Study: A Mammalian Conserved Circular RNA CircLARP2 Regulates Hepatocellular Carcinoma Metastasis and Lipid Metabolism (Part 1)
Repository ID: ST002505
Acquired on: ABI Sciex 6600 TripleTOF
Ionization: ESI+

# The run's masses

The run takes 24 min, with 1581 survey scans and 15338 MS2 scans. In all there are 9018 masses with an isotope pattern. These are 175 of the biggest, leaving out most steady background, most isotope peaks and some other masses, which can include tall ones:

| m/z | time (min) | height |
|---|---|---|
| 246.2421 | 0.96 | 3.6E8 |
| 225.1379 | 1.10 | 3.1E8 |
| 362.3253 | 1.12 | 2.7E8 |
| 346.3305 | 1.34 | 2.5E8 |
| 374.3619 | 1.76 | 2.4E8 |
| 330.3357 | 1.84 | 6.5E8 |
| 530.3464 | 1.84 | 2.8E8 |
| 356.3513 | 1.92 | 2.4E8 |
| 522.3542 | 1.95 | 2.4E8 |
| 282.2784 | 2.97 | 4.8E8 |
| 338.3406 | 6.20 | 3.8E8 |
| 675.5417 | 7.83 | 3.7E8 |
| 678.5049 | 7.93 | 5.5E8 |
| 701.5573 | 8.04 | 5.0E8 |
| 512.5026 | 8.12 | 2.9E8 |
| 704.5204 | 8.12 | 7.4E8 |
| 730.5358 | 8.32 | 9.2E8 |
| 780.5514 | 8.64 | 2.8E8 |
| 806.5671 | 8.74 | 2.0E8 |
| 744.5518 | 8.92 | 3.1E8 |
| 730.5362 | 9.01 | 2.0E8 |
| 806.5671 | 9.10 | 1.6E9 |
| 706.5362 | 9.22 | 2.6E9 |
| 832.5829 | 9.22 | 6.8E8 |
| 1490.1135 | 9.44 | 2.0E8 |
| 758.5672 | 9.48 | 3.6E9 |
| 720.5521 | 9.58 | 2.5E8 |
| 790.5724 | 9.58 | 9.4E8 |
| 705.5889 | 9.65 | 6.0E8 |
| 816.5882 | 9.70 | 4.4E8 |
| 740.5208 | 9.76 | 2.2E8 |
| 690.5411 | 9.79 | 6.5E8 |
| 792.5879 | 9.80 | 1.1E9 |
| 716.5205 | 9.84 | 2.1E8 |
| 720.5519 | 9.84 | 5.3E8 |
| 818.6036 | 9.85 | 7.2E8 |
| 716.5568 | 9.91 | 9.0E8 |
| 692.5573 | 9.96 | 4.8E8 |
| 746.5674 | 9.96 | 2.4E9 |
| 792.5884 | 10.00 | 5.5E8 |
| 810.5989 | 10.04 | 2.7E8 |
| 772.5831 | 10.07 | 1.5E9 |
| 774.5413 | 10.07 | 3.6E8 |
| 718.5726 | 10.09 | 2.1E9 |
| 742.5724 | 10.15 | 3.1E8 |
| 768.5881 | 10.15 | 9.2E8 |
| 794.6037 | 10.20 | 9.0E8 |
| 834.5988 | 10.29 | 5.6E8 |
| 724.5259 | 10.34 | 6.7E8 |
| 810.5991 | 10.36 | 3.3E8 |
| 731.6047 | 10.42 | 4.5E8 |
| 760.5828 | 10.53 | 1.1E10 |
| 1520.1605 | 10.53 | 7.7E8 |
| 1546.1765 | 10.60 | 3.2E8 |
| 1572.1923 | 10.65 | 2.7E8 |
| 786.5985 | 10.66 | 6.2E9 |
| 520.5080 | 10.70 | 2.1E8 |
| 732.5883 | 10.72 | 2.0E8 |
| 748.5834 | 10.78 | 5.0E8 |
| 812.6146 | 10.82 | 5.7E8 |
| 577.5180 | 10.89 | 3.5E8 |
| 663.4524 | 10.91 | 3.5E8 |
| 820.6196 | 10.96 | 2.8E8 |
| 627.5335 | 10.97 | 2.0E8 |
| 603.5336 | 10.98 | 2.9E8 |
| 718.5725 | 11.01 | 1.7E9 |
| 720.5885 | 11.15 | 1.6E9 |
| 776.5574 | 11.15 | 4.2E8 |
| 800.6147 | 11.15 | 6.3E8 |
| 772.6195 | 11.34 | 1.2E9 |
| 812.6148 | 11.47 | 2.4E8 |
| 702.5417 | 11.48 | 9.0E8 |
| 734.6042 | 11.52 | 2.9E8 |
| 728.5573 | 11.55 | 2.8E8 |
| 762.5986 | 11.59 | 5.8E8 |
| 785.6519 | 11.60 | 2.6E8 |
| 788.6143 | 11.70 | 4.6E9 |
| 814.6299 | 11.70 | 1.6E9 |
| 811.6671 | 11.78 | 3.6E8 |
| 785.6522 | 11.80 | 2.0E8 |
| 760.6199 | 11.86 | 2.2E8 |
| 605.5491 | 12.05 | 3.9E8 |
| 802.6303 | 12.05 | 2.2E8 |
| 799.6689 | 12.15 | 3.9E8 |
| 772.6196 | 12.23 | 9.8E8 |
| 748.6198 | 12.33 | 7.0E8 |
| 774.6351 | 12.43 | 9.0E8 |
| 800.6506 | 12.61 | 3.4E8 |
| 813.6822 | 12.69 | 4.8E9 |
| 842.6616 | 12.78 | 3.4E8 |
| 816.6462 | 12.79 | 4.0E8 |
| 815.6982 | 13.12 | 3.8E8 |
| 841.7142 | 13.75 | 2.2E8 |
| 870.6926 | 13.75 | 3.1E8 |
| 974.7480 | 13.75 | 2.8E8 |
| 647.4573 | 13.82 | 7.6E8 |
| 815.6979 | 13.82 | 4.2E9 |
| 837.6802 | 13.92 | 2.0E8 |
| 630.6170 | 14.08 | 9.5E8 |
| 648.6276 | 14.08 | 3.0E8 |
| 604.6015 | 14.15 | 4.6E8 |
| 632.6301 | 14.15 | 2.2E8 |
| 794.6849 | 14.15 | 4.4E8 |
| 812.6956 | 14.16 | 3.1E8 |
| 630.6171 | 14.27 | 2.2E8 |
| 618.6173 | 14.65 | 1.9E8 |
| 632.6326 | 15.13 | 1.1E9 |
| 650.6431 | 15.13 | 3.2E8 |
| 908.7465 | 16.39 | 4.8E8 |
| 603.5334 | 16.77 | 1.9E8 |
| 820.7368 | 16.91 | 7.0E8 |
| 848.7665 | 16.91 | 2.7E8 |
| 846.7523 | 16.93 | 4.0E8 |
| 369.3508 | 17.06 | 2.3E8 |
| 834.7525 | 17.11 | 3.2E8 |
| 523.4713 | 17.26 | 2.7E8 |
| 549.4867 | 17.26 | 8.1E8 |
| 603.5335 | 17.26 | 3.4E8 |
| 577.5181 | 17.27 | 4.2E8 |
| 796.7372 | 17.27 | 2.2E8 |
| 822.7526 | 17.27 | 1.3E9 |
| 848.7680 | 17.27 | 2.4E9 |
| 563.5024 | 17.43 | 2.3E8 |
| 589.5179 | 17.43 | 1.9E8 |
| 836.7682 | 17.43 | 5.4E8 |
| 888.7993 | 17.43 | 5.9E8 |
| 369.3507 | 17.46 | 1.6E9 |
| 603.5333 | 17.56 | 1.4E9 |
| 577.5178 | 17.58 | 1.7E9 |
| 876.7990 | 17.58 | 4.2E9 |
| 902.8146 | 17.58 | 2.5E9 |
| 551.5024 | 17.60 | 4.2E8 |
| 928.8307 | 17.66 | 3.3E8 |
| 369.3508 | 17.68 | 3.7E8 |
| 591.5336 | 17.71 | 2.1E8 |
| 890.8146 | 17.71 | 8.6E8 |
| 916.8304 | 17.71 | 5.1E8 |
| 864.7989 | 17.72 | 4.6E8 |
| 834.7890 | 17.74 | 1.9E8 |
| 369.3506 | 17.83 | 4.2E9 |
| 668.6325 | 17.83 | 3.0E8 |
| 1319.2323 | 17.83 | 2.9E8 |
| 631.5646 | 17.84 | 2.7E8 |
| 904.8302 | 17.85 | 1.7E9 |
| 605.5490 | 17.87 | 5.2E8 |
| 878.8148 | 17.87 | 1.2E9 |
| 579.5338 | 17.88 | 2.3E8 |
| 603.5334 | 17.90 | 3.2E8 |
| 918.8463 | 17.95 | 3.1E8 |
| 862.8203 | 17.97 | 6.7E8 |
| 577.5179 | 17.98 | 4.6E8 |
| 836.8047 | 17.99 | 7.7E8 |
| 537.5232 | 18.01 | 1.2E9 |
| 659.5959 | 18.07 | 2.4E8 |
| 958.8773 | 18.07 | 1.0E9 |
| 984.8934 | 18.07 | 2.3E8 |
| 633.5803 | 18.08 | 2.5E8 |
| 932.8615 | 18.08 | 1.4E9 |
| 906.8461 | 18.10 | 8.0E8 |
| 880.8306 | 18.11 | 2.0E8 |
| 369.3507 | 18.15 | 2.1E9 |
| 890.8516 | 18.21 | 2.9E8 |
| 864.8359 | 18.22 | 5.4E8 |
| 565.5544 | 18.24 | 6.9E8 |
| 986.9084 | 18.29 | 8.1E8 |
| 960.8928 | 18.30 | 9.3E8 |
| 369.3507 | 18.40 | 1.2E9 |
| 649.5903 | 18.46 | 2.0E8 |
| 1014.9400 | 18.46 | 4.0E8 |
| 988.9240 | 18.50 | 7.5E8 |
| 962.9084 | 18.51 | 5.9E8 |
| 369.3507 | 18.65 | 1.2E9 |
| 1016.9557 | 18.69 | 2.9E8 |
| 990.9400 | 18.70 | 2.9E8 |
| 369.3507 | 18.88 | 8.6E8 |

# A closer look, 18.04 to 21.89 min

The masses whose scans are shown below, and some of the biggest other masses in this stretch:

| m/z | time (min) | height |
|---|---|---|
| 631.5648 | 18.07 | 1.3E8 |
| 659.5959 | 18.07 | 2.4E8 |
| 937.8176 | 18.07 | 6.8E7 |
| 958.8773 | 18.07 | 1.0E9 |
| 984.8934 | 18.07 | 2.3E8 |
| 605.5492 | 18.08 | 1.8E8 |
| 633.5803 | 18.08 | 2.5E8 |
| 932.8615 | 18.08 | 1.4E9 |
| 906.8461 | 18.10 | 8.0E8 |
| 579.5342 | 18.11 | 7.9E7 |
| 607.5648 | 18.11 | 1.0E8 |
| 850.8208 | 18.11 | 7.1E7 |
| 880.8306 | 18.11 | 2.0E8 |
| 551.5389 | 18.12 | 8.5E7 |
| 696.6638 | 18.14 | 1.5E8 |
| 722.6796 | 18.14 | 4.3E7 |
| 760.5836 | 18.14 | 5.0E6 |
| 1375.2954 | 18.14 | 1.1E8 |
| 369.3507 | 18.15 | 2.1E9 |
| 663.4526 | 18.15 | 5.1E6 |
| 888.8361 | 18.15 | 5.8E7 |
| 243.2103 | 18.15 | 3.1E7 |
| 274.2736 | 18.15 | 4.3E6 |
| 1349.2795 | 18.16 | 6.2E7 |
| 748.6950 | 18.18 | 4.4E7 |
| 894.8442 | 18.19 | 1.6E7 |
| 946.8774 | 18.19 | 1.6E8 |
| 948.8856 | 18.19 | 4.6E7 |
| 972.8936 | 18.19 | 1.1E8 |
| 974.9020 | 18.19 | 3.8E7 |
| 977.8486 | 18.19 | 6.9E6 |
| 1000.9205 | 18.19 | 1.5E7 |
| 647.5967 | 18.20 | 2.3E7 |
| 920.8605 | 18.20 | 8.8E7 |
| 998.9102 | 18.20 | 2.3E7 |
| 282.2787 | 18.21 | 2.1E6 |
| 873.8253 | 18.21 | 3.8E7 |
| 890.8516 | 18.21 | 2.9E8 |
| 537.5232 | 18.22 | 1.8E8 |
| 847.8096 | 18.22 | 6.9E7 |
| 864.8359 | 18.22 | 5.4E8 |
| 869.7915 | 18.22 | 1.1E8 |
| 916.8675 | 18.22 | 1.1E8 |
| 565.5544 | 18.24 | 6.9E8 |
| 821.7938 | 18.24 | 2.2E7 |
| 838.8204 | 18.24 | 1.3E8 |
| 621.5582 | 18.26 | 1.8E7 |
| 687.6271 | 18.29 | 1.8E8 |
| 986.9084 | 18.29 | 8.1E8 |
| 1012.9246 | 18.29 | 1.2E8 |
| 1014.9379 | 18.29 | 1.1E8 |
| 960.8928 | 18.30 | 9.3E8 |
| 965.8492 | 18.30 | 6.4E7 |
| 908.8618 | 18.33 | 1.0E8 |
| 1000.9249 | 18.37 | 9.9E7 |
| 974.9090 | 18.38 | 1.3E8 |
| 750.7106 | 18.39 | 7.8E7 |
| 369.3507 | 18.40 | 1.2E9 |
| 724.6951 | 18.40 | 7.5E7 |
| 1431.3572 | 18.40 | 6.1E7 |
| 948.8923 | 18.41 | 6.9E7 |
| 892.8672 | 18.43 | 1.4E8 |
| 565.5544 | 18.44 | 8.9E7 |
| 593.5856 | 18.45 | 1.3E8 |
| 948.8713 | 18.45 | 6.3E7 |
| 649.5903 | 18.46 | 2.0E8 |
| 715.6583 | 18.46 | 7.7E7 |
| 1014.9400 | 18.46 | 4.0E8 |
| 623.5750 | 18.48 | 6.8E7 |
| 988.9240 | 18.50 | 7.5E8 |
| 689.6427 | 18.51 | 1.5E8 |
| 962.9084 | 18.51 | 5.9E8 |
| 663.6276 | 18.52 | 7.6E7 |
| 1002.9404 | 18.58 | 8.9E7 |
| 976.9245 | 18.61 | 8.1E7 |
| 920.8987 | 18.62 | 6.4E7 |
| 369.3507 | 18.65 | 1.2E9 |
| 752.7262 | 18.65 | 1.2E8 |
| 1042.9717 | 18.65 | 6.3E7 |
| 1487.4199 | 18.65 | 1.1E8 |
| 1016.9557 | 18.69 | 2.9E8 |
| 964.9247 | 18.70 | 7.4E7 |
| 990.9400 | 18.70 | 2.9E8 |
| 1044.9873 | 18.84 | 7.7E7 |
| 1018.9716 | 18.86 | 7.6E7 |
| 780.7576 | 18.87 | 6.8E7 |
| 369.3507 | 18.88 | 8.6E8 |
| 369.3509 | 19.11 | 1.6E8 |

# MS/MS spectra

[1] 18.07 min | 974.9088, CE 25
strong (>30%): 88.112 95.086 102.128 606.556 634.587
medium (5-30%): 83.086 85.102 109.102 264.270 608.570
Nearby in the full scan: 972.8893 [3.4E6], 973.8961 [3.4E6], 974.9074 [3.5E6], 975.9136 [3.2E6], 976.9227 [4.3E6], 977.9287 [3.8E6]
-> Ion formula C62H120NO6+; adduct and structure open. Confidence 0.95. Likely class: Glycerolipids. A better scan would help confirm this.
Peak formulas, by exact mass:
  m/z 83.086 C6H11+
  m/z 85.102 C6H13+
  m/z 95.086 C7H11+
  m/z 109.102 C8H13+

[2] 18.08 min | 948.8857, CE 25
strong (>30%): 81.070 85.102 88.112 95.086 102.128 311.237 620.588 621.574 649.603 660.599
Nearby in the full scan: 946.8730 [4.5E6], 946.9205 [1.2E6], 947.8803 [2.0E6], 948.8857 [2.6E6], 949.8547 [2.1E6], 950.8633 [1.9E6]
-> Tentative composition C60H116NO6+. What was isolated is the M+2 isotope of that ion. Confidence 0.57.

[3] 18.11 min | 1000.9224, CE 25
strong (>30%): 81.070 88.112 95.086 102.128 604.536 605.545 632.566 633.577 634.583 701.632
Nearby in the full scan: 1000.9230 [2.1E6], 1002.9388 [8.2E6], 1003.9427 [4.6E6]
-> Ion formula C64H122NO6+; adduct and structure open. Confidence 0.93. Likely class: Glycerolipids. A better scan would help confirm this.
Peak formulas, by exact mass:
  m/z 81.070 C6H9+
  m/z 95.086 C7H11+
  m/z 701.632 C45H83NO4+•

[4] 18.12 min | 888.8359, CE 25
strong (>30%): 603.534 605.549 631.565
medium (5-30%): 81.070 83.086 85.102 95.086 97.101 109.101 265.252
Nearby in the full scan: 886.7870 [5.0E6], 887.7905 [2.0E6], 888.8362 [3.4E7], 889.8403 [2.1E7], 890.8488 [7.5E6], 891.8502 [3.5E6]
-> Tentative composition C57H110NO5+. Confidence 0.71.
Peak formulas, by exact mass:
  m/z 81.070 C6H9+
  m/z 83.086 C6H11+
  m/z 85.102 C6H13+
  m/z 95.086 C7H11+
  m/z 97.101 C7H13+
  m/z 109.101 C8H13+
  m/z 603.534 C39H71O4+
  m/z 605.549 C39H73O4+
  m/z 631.565 C41H75O4+

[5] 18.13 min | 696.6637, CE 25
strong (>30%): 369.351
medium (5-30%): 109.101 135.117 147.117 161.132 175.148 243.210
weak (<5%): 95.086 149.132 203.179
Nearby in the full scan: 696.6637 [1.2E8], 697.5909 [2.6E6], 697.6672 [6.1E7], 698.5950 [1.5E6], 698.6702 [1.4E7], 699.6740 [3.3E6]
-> cholesteryl ester; CE 20:1; C47H82O2; [M+NH4]+. Double-bond position and branching are not determined.
Peak formulas, by exact mass:
  m/z 95.086 C7H11+
  m/z 109.101 C8H13+
  m/z 135.117 C10H15+
  m/z 147.117 C11H15+
  m/z 149.132 C11H17+
  m/z 161.132 C12H17+
  m/z 175.148 C13H19+
  m/z 369.351 C27H45+

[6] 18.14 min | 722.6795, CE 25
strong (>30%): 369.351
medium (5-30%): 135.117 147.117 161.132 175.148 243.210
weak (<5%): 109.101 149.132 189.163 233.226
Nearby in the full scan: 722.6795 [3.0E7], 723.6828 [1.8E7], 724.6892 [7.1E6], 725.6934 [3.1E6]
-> [M+NH4]+ of CE 22:2, C49H84O2 (rule-based lipid annotation). The chain is known only by its carbons and double bonds.
Peak formulas, by exact mass:
  m/z 109.101 C8H13+
  m/z 135.117 C10H15+
  m/z 147.117 C11H15+
  m/z 149.132 C11H17+
  m/z 161.132 C12H17+
  m/z 175.148 C13H19+
  m/z 189.163 C14H21+
  m/z 243.210 C18H27+
  m/z 369.351 C27H45+

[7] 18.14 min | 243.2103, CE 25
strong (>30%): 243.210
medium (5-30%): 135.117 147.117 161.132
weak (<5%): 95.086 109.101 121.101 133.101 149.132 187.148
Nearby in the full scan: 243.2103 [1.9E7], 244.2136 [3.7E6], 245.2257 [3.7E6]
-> Ion formula C18H27+; adduct and structure open. Confidence 1.00.
Peak formulas, by exact mass:
  m/z 95.086 C7H11+ (C11H16 lost)
  m/z 109.101 C8H13+ (C10H14 lost)
  m/z 121.101 C9H13+ (C9H14 lost)
  m/z 133.101 C10H13+ (C8H14 lost)
  m/z 135.117 C10H15+ (C8H12 lost)
  m/z 147.117 C11H15+ (C7H12 lost)
  m/z 149.132 C11H17+ (C7H10 lost)
  m/z 161.132 C12H17+ (C6H10 lost)
  m/z 187.148 C14H19+ (C4H8 lost)
  m/z 243.210 C18H27+ precursor

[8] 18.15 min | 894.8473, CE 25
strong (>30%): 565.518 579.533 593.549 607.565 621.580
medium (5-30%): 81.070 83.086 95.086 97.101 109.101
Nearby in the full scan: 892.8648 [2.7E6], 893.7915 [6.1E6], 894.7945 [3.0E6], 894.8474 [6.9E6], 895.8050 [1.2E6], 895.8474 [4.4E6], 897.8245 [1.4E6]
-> triacylglycerol; TG 53:0; C56H108O6; [M+NH4]+.
Peak formulas, by exact mass:
  m/z 81.070 C6H9+
  m/z 83.086 C6H11+
  m/z 95.086 C7H11+
  m/z 97.101 C7H13+
  m/z 109.101 C8H13+
  m/z 607.565 C39H75O4+

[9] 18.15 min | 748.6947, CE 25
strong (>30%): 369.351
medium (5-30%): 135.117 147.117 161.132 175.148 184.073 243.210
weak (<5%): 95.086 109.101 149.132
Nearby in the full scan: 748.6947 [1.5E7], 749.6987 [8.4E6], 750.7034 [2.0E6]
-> [M+NH4]+ of CE 24:3, C51H86O2 (rule-based lipid annotation). The chain is known only by its carbons and double bonds.
Peak formulas, by exact mass:
  m/z 95.086 C7H11+
  m/z 109.101 C8H13+
  m/z 135.117 C10H15+
  m/z 147.117 C11H15+
  m/z 149.132 C11H17+
  m/z 161.132 C12H17+
  m/z 175.148 C13H19+
  m/z 243.210 C18H27+
  m/z 369.351 C27H45+

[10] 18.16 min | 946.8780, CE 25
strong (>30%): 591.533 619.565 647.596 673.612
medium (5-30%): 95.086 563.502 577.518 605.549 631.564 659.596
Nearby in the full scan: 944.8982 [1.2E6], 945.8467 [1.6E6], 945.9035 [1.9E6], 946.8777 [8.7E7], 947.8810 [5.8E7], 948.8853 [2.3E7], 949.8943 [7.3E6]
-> Level 3: TG 57:2 | C60H112O6 | [M+NH4]+.
Peak formulas, by exact mass:
  m/z 95.086 C7H11+
  m/z 563.502 C36H67O4+
  m/z 577.518 C37H69O4+
  m/z 591.533 C38H71O4+
  m/z 605.549 C39H73O4+
  m/z 619.565 C40H75O4+
  m/z 647.596 C42H79O4+
  m/z 659.596 C43H79O4+
  m/z 673.612 C44H81O4+

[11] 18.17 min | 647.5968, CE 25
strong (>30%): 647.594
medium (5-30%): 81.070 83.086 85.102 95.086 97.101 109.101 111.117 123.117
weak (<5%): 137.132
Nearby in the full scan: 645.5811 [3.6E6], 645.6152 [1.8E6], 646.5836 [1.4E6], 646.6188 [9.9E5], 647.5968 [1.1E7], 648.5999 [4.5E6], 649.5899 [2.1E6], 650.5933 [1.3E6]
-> Comes out with scan 10, which has this ion among its fragments, so it may be a piece formed before the scan. From this scan alone: Tentative composition C42H79O4+. Confidence 0.52.
Peak formulas, by exact mass:
  m/z 81.070 C6H9+
  m/z 83.086 C6H11+
  m/z 85.102 C6H13+
  m/z 95.086 C7H11+
  m/z 97.101 C7H13+
  m/z 109.101 C8H13+
  m/z 111.117 C8H15+
  m/z 123.117 C9H15+
  m/z 137.132 C10H17+
  m/z 647.594 C42H79O4+ precursor

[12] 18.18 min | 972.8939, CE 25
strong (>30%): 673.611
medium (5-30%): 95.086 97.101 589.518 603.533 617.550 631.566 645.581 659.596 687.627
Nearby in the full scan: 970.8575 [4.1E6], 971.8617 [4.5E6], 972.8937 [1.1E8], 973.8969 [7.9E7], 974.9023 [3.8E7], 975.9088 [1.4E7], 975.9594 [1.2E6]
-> triacylglycerol; TG 59:3; C62H114O6; [M+NH4]+.
Peak formulas, by exact mass:
  m/z 95.086 C7H11+
  m/z 97.101 C7H13+
  m/z 589.518 C38H69O4+
  m/z 603.533 C39H71O4+
  m/z 617.550 C40H73O4+
  m/z 631.566 C41H75O4+
  m/z 645.581 C42H77O4+
  m/z 659.596 C43H79O4+
  m/z 673.611 C44H81O4+
  m/z 687.627 C45H83O4+

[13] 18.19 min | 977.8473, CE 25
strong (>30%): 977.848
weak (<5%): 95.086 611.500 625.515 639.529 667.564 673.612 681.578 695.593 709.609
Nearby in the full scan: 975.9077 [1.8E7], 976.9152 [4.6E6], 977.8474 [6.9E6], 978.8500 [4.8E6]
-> Elutes with scan 12, and together they fit one molecule, C62H114O6, as [M+NH4]+ there and [M+Na]+ here. The ion is then C62H114NaO6+.
Peak formulas, by exact mass:
  m/z 95.086 C7H11+
  m/z 611.500 C38H68NaO4+
  m/z 625.515 C39H70NaO4+
  m/z 667.564 C42H76NaO4+
  m/z 681.578 C43H78NaO4+
  m/z 695.593 C44H80NaO4+
  m/z 709.609 C45H82NaO4+
  m/z 977.848 C62H114NaO6+ precursor

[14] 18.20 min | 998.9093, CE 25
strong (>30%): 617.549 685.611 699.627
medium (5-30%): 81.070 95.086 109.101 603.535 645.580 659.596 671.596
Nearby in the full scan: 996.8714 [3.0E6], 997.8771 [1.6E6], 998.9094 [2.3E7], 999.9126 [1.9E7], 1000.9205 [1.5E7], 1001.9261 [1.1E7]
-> triacylglycerol; TG 61:4; C64H116O6; [M+NH4]+.
Peak formulas, by exact mass:
  m/z 81.070 C6H9+
  m/z 95.086 C7H11+
  m/z 109.101 C8H13+
  m/z 603.535 C39H71O4+
  m/z 617.549 C40H73O4+
  m/z 659.596 C43H79O4+
  m/z 671.596 C44H79O4+
  m/z 699.627 C46H83O4+

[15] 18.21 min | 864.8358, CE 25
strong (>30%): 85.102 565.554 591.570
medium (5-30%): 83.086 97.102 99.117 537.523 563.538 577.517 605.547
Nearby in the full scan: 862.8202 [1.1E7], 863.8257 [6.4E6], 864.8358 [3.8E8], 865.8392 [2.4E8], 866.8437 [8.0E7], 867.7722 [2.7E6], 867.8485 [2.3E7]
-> C55H110NO5+; most likely C55H106O5 as [M+NH4]+. No structure assigned. Confidence 0.99. Likely class: Glycerolipids.
Peak formulas, by exact mass:
  m/z 83.086 C6H11+
  m/z 85.102 C6H13+
  m/z 97.102 C7H13+
  m/z 99.117 C7H15+
  m/z 537.523 C35H69O3+
  m/z 565.554 C37H73O3+
  m/z 591.570 C39H75O3+

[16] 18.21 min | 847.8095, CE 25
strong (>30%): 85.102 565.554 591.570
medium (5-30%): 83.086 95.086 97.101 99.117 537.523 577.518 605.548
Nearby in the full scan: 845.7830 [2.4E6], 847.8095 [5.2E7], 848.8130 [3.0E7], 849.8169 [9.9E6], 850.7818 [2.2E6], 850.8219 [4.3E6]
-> Elutes with scan 15, and the two masses fit one molecule, C55H106O5, as [M+NH4]+ there and [M+H]+ here. So this ion is probably C55H107O5+.
Peak formulas, by exact mass:
  m/z 83.086 C6H11+
  m/z 85.102 C6H13+
  m/z 95.086 C7H11+
  m/z 97.101 C7H13+
  m/z 99.117 C7H15+
  m/z 537.523 C35H69O3+
  m/z 565.554 C37H73O3+
  m/z 577.518 C37H69O4+
  m/z 591.570 C39H75O3+

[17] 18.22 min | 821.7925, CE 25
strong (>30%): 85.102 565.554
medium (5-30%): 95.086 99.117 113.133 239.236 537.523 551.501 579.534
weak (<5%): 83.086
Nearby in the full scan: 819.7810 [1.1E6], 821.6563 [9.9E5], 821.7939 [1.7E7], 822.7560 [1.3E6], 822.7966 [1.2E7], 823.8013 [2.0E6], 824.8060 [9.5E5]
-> Tentative composition C53H105O5+.
Peak formulas, by exact mass:
  m/z 83.086 C6H11+
  m/z 85.102 C6H13+
  m/z 95.086 C7H11+
  m/z 99.117 C7H15+
  m/z 113.133 C8H17+
  m/z 537.523 C35H69O3+
  m/z 565.554 C37H73O3+
  m/z 579.534 C37H71O4+

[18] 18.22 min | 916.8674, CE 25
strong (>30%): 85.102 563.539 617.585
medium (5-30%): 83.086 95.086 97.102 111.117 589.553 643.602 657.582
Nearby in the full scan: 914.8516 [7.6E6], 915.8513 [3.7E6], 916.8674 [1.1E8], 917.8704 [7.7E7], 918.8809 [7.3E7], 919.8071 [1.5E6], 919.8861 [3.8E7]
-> C59H114NO5+; most likely C59H110O5 as [M+NH4]+. No structure assigned. Confidence 0.94.
Peak formulas, by exact mass:
  m/z 83.086 C6H11+
  m/z 85.102 C6H13+
  m/z 95.086 C7H11+
  m/z 97.102 C7H13+
  m/z 111.117 C8H15+
  m/z 563.539 C37H71O3+
  m/z 643.602 C43H79O3+

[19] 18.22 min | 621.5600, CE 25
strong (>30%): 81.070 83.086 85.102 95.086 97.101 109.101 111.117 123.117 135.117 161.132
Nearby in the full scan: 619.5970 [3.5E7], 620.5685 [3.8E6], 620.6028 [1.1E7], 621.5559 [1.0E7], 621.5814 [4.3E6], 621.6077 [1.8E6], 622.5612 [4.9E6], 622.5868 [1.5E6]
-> Level 4: C43H73O2+.
Peak formulas, by exact mass:
  m/z 81.070 C6H9+
  m/z 83.086 C6H11+
  m/z 85.102 C6H13+
  m/z 95.086 C7H11+
  m/z 97.101 C7H13+
  m/z 109.101 C8H13+
  m/z 111.117 C8H15+
  m/z 123.117 C9H15+
  m/z 135.117 C10H15+
  m/z 161.132 C12H17+

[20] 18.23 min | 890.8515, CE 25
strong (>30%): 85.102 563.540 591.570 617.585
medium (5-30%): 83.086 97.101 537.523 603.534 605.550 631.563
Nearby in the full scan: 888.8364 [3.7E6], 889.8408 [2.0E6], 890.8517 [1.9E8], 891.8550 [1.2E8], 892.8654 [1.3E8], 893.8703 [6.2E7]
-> Tentative composition C57H112NO5+.
Peak formulas, by exact mass:
  m/z 83.086 C6H11+
  m/z 85.102 C6H13+
  m/z 97.101 C7H13+
  m/z 563.540 C37H71O3+
  m/z 591.570 C39H75O3+
  m/z 605.550 C39H73O4+

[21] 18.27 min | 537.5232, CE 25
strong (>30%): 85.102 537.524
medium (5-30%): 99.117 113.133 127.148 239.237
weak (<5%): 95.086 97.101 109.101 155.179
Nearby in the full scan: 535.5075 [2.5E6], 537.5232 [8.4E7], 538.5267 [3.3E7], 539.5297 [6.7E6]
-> Appears at about the same time as scan 15, whose fragments include this mass, so it may be a piece broken off in the ion source. Going by this scan only: The ion is best explained as C35H69O3+.
Peak formulas, by exact mass:
  m/z 85.102 C6H13+
  m/z 95.086 C7H11+
  m/z 97.101 C7H13+
  m/z 99.117 C7H15+
  m/z 109.101 C8H13+
  m/z 113.133 C8H17+
  m/z 127.148 C9H19+
  m/z 155.179 C11H23+
  m/z 239.237 C16H31O+
  m/z 537.524 C35H69O3+ precursor

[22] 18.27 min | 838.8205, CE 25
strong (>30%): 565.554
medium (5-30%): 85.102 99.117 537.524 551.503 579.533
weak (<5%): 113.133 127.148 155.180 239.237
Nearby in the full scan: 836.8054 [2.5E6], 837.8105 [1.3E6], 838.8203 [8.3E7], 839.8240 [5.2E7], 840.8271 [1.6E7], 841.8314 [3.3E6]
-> C53H108NO5+; most likely C53H104O5 as [M+NH4]+. No structure assigned. Confidence 0.99. Likely class: Glycerolipids.
Peak formulas, by exact mass:
  m/z 85.102 C6H13+
  m/z 99.117 C7H15+
  m/z 537.524 C35H69O3+
  m/z 565.554 C37H73O3+

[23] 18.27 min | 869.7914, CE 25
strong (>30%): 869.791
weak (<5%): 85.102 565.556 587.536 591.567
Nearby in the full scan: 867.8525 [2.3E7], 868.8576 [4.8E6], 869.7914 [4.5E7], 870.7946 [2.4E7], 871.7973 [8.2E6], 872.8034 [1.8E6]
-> Appears at about the same time as scan 15, and the two masses fit one molecule, C55H106O5, as [M+NH4]+ there and [M+Na]+ here. The ion is then C55H106NaO5+.
Peak formulas, by exact mass:
  m/z 85.102 C6H13+
  m/z 565.556 C37H73O3+
  m/z 587.536 C37H72NaO3+
  m/z 869.791 C55H106NaO5+ precursor

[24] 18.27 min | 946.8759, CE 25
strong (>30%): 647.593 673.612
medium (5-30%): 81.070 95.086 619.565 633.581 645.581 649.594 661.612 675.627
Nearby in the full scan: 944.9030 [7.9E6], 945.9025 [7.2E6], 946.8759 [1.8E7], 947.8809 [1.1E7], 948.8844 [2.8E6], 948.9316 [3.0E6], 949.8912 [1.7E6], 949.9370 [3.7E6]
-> triacylglycerol; TG 57:2; C60H112O6; [M+NH4]+.
Peak formulas, by exact mass:
  m/z 81.070 C6H9+
  m/z 95.086 C7H11+
  m/z 619.565 C40H75O4+
  m/z 633.581 C41H77O4+
  m/z 645.581 C42H77O4+
  m/z 661.612 C43H81O4+
  m/z 673.612 C44H81O4+

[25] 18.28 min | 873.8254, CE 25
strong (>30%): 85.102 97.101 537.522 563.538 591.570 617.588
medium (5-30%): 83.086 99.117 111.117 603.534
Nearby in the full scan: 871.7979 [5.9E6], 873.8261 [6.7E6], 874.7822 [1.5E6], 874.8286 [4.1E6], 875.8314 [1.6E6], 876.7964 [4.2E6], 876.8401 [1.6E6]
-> Tentative composition C57H109O5+.
Peak formulas, by exact mass:
  m/z 83.086 C6H11+
  m/z 85.102 C6H13+
  m/z 97.101 C7H13+
  m/z 99.117 C7H15+
  m/z 111.117 C8H15+
  m/z 591.570 C39H75O3+
  m/z 603.534 C39H71O4+
  m/z 617.588 C41H77O3+

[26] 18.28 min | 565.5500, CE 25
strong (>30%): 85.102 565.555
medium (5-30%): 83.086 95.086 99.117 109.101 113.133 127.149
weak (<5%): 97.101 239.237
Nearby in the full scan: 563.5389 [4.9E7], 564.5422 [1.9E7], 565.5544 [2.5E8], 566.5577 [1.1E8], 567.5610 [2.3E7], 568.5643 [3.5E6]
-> Elutes with scan 15, whose fragments include this mass, so it may be a piece formed before the scan. Going by this scan only: Fragments with one fitting formula: 127.149 C9H19+, 113.133 C8H17+, 109.101 C8H13+, 99.117 C7H15+, 95.086 C7H11+, 85.102 C6H13+, 83.086 C6H11+.

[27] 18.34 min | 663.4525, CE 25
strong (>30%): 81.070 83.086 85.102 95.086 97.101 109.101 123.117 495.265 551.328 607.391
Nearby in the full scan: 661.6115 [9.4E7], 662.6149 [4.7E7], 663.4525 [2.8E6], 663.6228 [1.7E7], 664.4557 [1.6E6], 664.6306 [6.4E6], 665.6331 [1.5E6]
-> Tentative composition C42H64O4P+. This spectrum alone may not be enough to confirm it. Confidence 0.71. The spectrum may be mixed.
Peak formulas, by exact mass:
  m/z 81.070 C6H9+
  m/z 83.086 C6H11+
  m/z 85.102 C6H13+
  m/z 95.086 C7H11+
  m/z 97.101 C7H13+
  m/z 109.101 C8H13+
  m/z 123.117 C9H15+
  m/z 495.265 C30H40O4P+ (C12H24 lost)
  m/z 551.328 C34H48O4P+ (C8H16 lost)
  m/z 607.391 C38H56O4P+ (C4H8 lost)
Structure candidates for C42H63O4P [M+H]+, most likely first:
  Tris(2,4-di-tert-butylphenyl)phosphate, CC(C)(C)c1ccc(OP(=O)(Oc2ccc(C(C)(C)C)cc2C(C)(C)C)Oc2ccc(C(C)(C)C)cc2C(C)(C)C)c(C(C)(C)C)c1 (36%)
  tris(3,5-ditert-butylphenyl) phosphate, CC(C)(C)c1cc(OP(=O)(Oc2cc(C(C)(C)C)cc(C(C)(C)C)c2)Oc2cc(C(C)(C)C)cc(C(C)(C)C)c2)cc(C(C)(C)C)c1 (8%)
  none of these (56%)

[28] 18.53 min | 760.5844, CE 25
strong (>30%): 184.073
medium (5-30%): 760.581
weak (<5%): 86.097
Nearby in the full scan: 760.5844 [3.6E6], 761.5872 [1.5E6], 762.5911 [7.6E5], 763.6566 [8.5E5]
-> C42H83NO8P+; most likely C42H82NO8P as [M+H]+. No structure assigned. Confidence 0.94. Likely class: Glycerophospholipids.
Peak formulas, by exact mass:
  m/z 184.073 C5H15NO4P+
  m/z 760.581 C42H83NO8P+ precursor

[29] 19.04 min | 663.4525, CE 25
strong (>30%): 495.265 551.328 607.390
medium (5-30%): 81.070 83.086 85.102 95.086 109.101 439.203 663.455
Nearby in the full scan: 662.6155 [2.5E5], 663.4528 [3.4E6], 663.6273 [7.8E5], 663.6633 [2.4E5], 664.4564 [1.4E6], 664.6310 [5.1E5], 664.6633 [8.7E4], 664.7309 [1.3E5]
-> Putatively Tris(2,4-di-tert-butylphenyl)phosphate (C42H63O4P, [M+H]+): CC(C)(C)c1ccc(OP(=O)(Oc2ccc(C(C)(C)C)cc2C(C)(C)C)Oc2ccc(C(C)(C)C)cc2C(C)(C)C)c(C(C)(C)C)c1 Stereochemistry is not determined. Compound class: Organic acids and derivatives > Organic phosphoric acids and derivatives.
Peak formulas, by exact mass:
  m/z 439.203 C26H32O4P+
  m/z 495.265 C30H40O4P+ (C12H24 lost)
  m/z 551.328 C34H48O4P+ (C8H16 lost)
  m/z 607.390 C38H56O4P+ (C4H8 lost)
  m/z 663.455 C42H64O4P+ precursor

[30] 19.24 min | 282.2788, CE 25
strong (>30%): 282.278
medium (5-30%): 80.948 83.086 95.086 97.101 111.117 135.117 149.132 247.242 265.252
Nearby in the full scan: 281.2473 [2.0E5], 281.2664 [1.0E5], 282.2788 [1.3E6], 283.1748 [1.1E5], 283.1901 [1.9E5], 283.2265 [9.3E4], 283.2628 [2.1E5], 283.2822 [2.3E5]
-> Tentatively the lipid FA 18:1 amide (C18H35NO, [M+H]+). Confidence 0.62.
Peak formulas, by exact mass:
  m/z 83.086 C6H11+ (C12H25NO lost)
  m/z 95.086 C7H11+ (C11H25NO lost)
  m/z 97.101 C7H13+ (C11H23NO lost)
  m/z 111.117 C8H15+ (C10H21NO lost)
  m/z 135.117 C10H15+
  m/z 149.132 C11H17+
  m/z 247.242 C18H31+ (H2O + NH3 lost)
  m/z 282.278 C18H36NO+ precursor

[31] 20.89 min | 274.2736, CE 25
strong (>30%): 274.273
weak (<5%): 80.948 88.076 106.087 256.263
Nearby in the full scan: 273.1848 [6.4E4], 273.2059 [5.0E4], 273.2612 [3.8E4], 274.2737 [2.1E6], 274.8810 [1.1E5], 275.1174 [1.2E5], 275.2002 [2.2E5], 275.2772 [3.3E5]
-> Ion formula C16H36NO2+; adduct and structure open. Confidence 0.94.
Peak formulas, by exact mass:
  m/z 88.076 C4H10NO+ (C12H26O lost)
  m/z 106.087 C4H12NO2+ (C12H24 lost)
  m/z 256.263 C16H34NO+ (H2O lost)
  m/z 274.273 C16H36NO2+ precursor

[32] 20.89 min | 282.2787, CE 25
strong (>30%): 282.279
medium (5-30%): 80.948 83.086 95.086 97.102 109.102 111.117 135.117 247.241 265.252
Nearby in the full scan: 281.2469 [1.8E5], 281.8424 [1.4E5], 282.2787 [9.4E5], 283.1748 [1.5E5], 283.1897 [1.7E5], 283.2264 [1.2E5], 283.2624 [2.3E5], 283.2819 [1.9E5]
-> Ion formula C18H36NO+; adduct and structure open. Confidence 1.00. Likely class: Fatty Acyls.
Peak formulas, by exact mass:
  m/z 83.086 C6H11+ (C12H25NO lost)
  m/z 95.086 C7H11+ (C11H25NO lost)
  m/z 97.102 C7H13+ (C11H23NO lost)
  m/z 109.102 C8H13+ (C10H23NO lost)
  m/z 111.117 C8H15+ (C10H21NO lost)
  m/z 135.117 C10H15+
  m/z 247.241 C18H31+ (H2O + NH3 lost)
  m/z 282.279 C18H36NO+ precursor

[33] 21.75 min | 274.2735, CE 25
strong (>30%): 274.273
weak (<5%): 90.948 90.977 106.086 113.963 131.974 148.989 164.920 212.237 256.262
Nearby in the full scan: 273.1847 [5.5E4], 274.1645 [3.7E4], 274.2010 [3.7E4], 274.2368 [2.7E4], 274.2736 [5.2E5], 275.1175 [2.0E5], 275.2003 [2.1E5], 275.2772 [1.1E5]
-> Tentative composition C16H36NO2+.

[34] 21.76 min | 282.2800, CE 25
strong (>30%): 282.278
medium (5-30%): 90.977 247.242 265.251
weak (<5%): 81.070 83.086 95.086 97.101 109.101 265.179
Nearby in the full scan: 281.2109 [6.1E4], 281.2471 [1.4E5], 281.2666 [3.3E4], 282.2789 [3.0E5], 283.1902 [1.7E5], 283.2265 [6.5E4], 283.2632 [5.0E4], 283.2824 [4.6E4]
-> Fragments with one fitting formula: 109.101 C8H13+, 97.101 C7H13+, 95.086 C7H11+, 83.086 C6H11+, 81.070 C6H9+.

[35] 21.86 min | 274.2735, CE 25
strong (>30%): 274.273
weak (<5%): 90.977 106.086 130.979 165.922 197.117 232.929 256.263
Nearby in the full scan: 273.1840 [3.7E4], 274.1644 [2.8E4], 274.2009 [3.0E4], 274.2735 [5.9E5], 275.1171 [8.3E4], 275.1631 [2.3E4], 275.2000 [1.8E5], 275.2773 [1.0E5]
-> Ion formula C16H36NO2+; adduct and structure open.

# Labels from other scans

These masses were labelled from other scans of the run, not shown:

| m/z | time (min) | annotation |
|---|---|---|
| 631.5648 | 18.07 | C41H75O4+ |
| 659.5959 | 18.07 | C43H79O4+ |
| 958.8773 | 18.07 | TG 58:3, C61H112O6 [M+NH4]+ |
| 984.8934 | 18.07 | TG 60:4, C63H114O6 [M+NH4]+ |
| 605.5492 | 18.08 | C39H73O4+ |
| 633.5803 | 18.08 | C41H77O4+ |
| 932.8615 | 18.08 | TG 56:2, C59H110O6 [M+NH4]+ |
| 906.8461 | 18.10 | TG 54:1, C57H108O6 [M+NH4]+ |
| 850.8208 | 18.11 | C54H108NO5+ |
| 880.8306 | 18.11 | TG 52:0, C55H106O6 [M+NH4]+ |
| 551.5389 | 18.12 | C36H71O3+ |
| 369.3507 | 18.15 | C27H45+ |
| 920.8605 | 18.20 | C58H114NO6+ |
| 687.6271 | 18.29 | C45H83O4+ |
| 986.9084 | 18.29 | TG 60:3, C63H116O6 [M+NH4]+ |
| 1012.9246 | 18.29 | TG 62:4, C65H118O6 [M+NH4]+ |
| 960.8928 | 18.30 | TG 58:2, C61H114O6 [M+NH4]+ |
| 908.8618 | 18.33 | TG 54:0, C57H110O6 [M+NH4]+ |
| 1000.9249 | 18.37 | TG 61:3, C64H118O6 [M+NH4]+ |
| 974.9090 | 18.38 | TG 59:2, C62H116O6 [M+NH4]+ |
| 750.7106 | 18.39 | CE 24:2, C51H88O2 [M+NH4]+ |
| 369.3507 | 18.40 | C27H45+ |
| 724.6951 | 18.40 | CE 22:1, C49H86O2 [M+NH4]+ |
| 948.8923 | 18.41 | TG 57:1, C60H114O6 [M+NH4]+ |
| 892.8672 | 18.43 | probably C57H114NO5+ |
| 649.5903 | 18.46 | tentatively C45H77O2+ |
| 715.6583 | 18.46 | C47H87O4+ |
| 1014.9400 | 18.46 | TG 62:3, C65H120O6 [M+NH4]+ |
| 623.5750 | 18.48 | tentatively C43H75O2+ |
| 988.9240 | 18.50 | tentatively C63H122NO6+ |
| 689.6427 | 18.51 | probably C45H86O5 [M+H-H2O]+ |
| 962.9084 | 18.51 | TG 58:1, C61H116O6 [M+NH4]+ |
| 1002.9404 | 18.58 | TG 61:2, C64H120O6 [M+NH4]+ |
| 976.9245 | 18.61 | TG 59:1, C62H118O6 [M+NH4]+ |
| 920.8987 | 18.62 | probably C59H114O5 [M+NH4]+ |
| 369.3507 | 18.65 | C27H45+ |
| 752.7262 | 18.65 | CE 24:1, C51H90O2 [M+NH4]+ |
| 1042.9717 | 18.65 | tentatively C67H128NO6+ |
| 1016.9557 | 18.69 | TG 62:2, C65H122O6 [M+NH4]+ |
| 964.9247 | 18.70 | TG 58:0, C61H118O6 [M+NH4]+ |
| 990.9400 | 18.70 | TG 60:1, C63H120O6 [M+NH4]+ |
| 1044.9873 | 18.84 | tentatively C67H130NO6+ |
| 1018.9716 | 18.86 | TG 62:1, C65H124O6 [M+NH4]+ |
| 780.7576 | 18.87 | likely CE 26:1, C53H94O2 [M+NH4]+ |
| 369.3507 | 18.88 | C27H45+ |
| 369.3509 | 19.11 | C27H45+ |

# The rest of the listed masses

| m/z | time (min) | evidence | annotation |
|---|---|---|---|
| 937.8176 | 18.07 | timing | probably [M+Na]+ of the molecule that gives 932.8615 (TG 56:2) |
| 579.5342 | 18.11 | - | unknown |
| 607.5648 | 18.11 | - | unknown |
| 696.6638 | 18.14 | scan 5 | CE 20:1, C47H82O2 [M+NH4]+ |
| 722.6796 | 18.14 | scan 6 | CE 22:2, C49H84O2 [M+NH4]+ |
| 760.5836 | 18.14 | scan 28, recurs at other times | probably C42H82NO8P [M+H]+ (perhaps background, or a peak's tail) |
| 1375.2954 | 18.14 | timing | probably [2M+NH4]+ of the molecule that gives 696.6638 (CE 20:1) |
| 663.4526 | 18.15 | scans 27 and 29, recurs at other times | putatively Tris(2,4-di-tert-butylphenyl)phosphate, C42H63O4P [M+H]+, usually a lab contaminant (perhaps background, or a peak's tail) |
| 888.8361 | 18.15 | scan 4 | tentatively C57H110NO5+ |
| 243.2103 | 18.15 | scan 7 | C18H27+ |
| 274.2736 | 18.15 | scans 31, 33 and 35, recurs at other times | C16H36NO2+ (perhaps background, or a peak's tail) |
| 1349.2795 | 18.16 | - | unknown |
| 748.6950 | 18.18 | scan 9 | CE 24:3, C51H86O2 [M+NH4]+ |
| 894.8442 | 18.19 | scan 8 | TG 53:0, C56H108O6 [M+NH4]+ |
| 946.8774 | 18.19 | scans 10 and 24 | TG 57:2, C60H112O6 [M+NH4]+ |
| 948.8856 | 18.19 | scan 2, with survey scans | probably an isotope peak of 946.8774 |
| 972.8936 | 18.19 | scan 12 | TG 59:3, C62H114O6 [M+NH4]+ |
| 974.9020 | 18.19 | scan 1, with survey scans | probably an isotope peak of 972.8936, and not the ion that its scan alone suggests |
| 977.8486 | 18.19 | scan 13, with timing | probably [M+Na]+ of the molecule that gives 972.8936 (TG 59:3) |
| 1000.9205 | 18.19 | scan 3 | probably C64H122NO6+ |
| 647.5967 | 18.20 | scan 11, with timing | C42H79O4+, probably an in-source fragment of the molecule that gives 946.8774 (TG 57:2) |
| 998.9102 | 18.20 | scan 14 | TG 61:4, C64H116O6 [M+NH4]+ |
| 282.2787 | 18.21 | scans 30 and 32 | tentatively FA 18:1 amide, C18H35NO [M+H]+, usually a lab contaminant |
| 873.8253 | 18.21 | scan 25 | tentatively C57H109O5+ |
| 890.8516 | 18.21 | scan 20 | tentatively C57H112NO5+ |
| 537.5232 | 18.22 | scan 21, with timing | C35H69O3+, probably an in-source fragment of the molecule that gives 864.8359 (C55H106O5) |
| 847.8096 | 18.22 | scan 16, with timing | probably [M+H]+ of the molecule that gives 864.8359 (C55H106O5) |
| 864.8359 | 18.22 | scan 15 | probably C55H106O5 [M+NH4]+ |
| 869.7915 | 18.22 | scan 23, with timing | probably [M+Na]+ of the molecule that gives 864.8359 (C55H106O5) |
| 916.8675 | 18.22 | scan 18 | probably C59H110O5 [M+NH4]+ |
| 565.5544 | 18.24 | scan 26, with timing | probably an in-source fragment of the molecule that gives 864.8359 (C55H106O5) |
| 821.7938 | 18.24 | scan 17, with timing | probably [M+H]+ of the molecule that gives 838.8204 (C53H104O5) |
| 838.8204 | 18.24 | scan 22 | probably C53H104O5 [M+NH4]+ |
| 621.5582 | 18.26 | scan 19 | C43H73O2+ |
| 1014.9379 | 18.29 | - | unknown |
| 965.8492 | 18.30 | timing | probably [M+Na]+ of the molecule that gives 960.8928 (TG 58:2) |
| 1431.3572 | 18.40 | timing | probably [2M+NH4]+ of the molecule that gives 724.6951 (CE 22:1) |
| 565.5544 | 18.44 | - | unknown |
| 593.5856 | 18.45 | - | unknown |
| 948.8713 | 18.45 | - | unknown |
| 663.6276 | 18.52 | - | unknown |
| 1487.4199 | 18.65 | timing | probably [2M+NH4]+ of the molecule that gives 752.7262 (CE 24:1) |

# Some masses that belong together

- At 18.08 min, 2 masses probably come from one molecule, TG 56:2 (C59H110O6): 932.8615 [M+NH4]+ and 937.8176 [M+Na]+.
- At 18.14 min, 2 masses probably come from one molecule, CE 20:1 (C47H82O2): 696.6638 [M+NH4]+ and 1375.2954 [2M+NH4]+.
- At 18.19 min, 2 masses probably come from one molecule, TG 57:2 (C60H112O6): 946.8774 [M+NH4]+ and 647.5967 fragment.
- At 18.19 min, 2 masses probably come from one molecule, TG 59:3 (C62H114O6): 972.8936 [M+NH4]+ and 977.8486 [M+Na]+.
- At 18.22 min, 5 masses probably come from one molecule, C55H106O5: 864.8359 [M+NH4]+, 847.8096 [M+H]+, 869.7915 [M+Na]+, 537.5232 fragment and 565.5544 fragment.
- At 18.24 min, 2 masses probably come from one molecule, C53H104O5: 838.8204 [M+NH4]+ and 821.7938 [M+H]+.
- At 18.30 min, 2 masses probably come from one molecule, TG 58:2 (C61H114O6): 960.8928 [M+NH4]+ and 965.8492 [M+Na]+.
- At 18.40 min, 2 masses probably come from one molecule, CE 22:1 (C49H86O2): 724.6951 [M+NH4]+ and 1431.3572 [2M+NH4]+.
- At 18.65 min, 2 masses probably come from one molecule, CE 24:1 (C51H90O2): 752.7262 [M+NH4]+ and 1487.4199 [2M+NH4]+.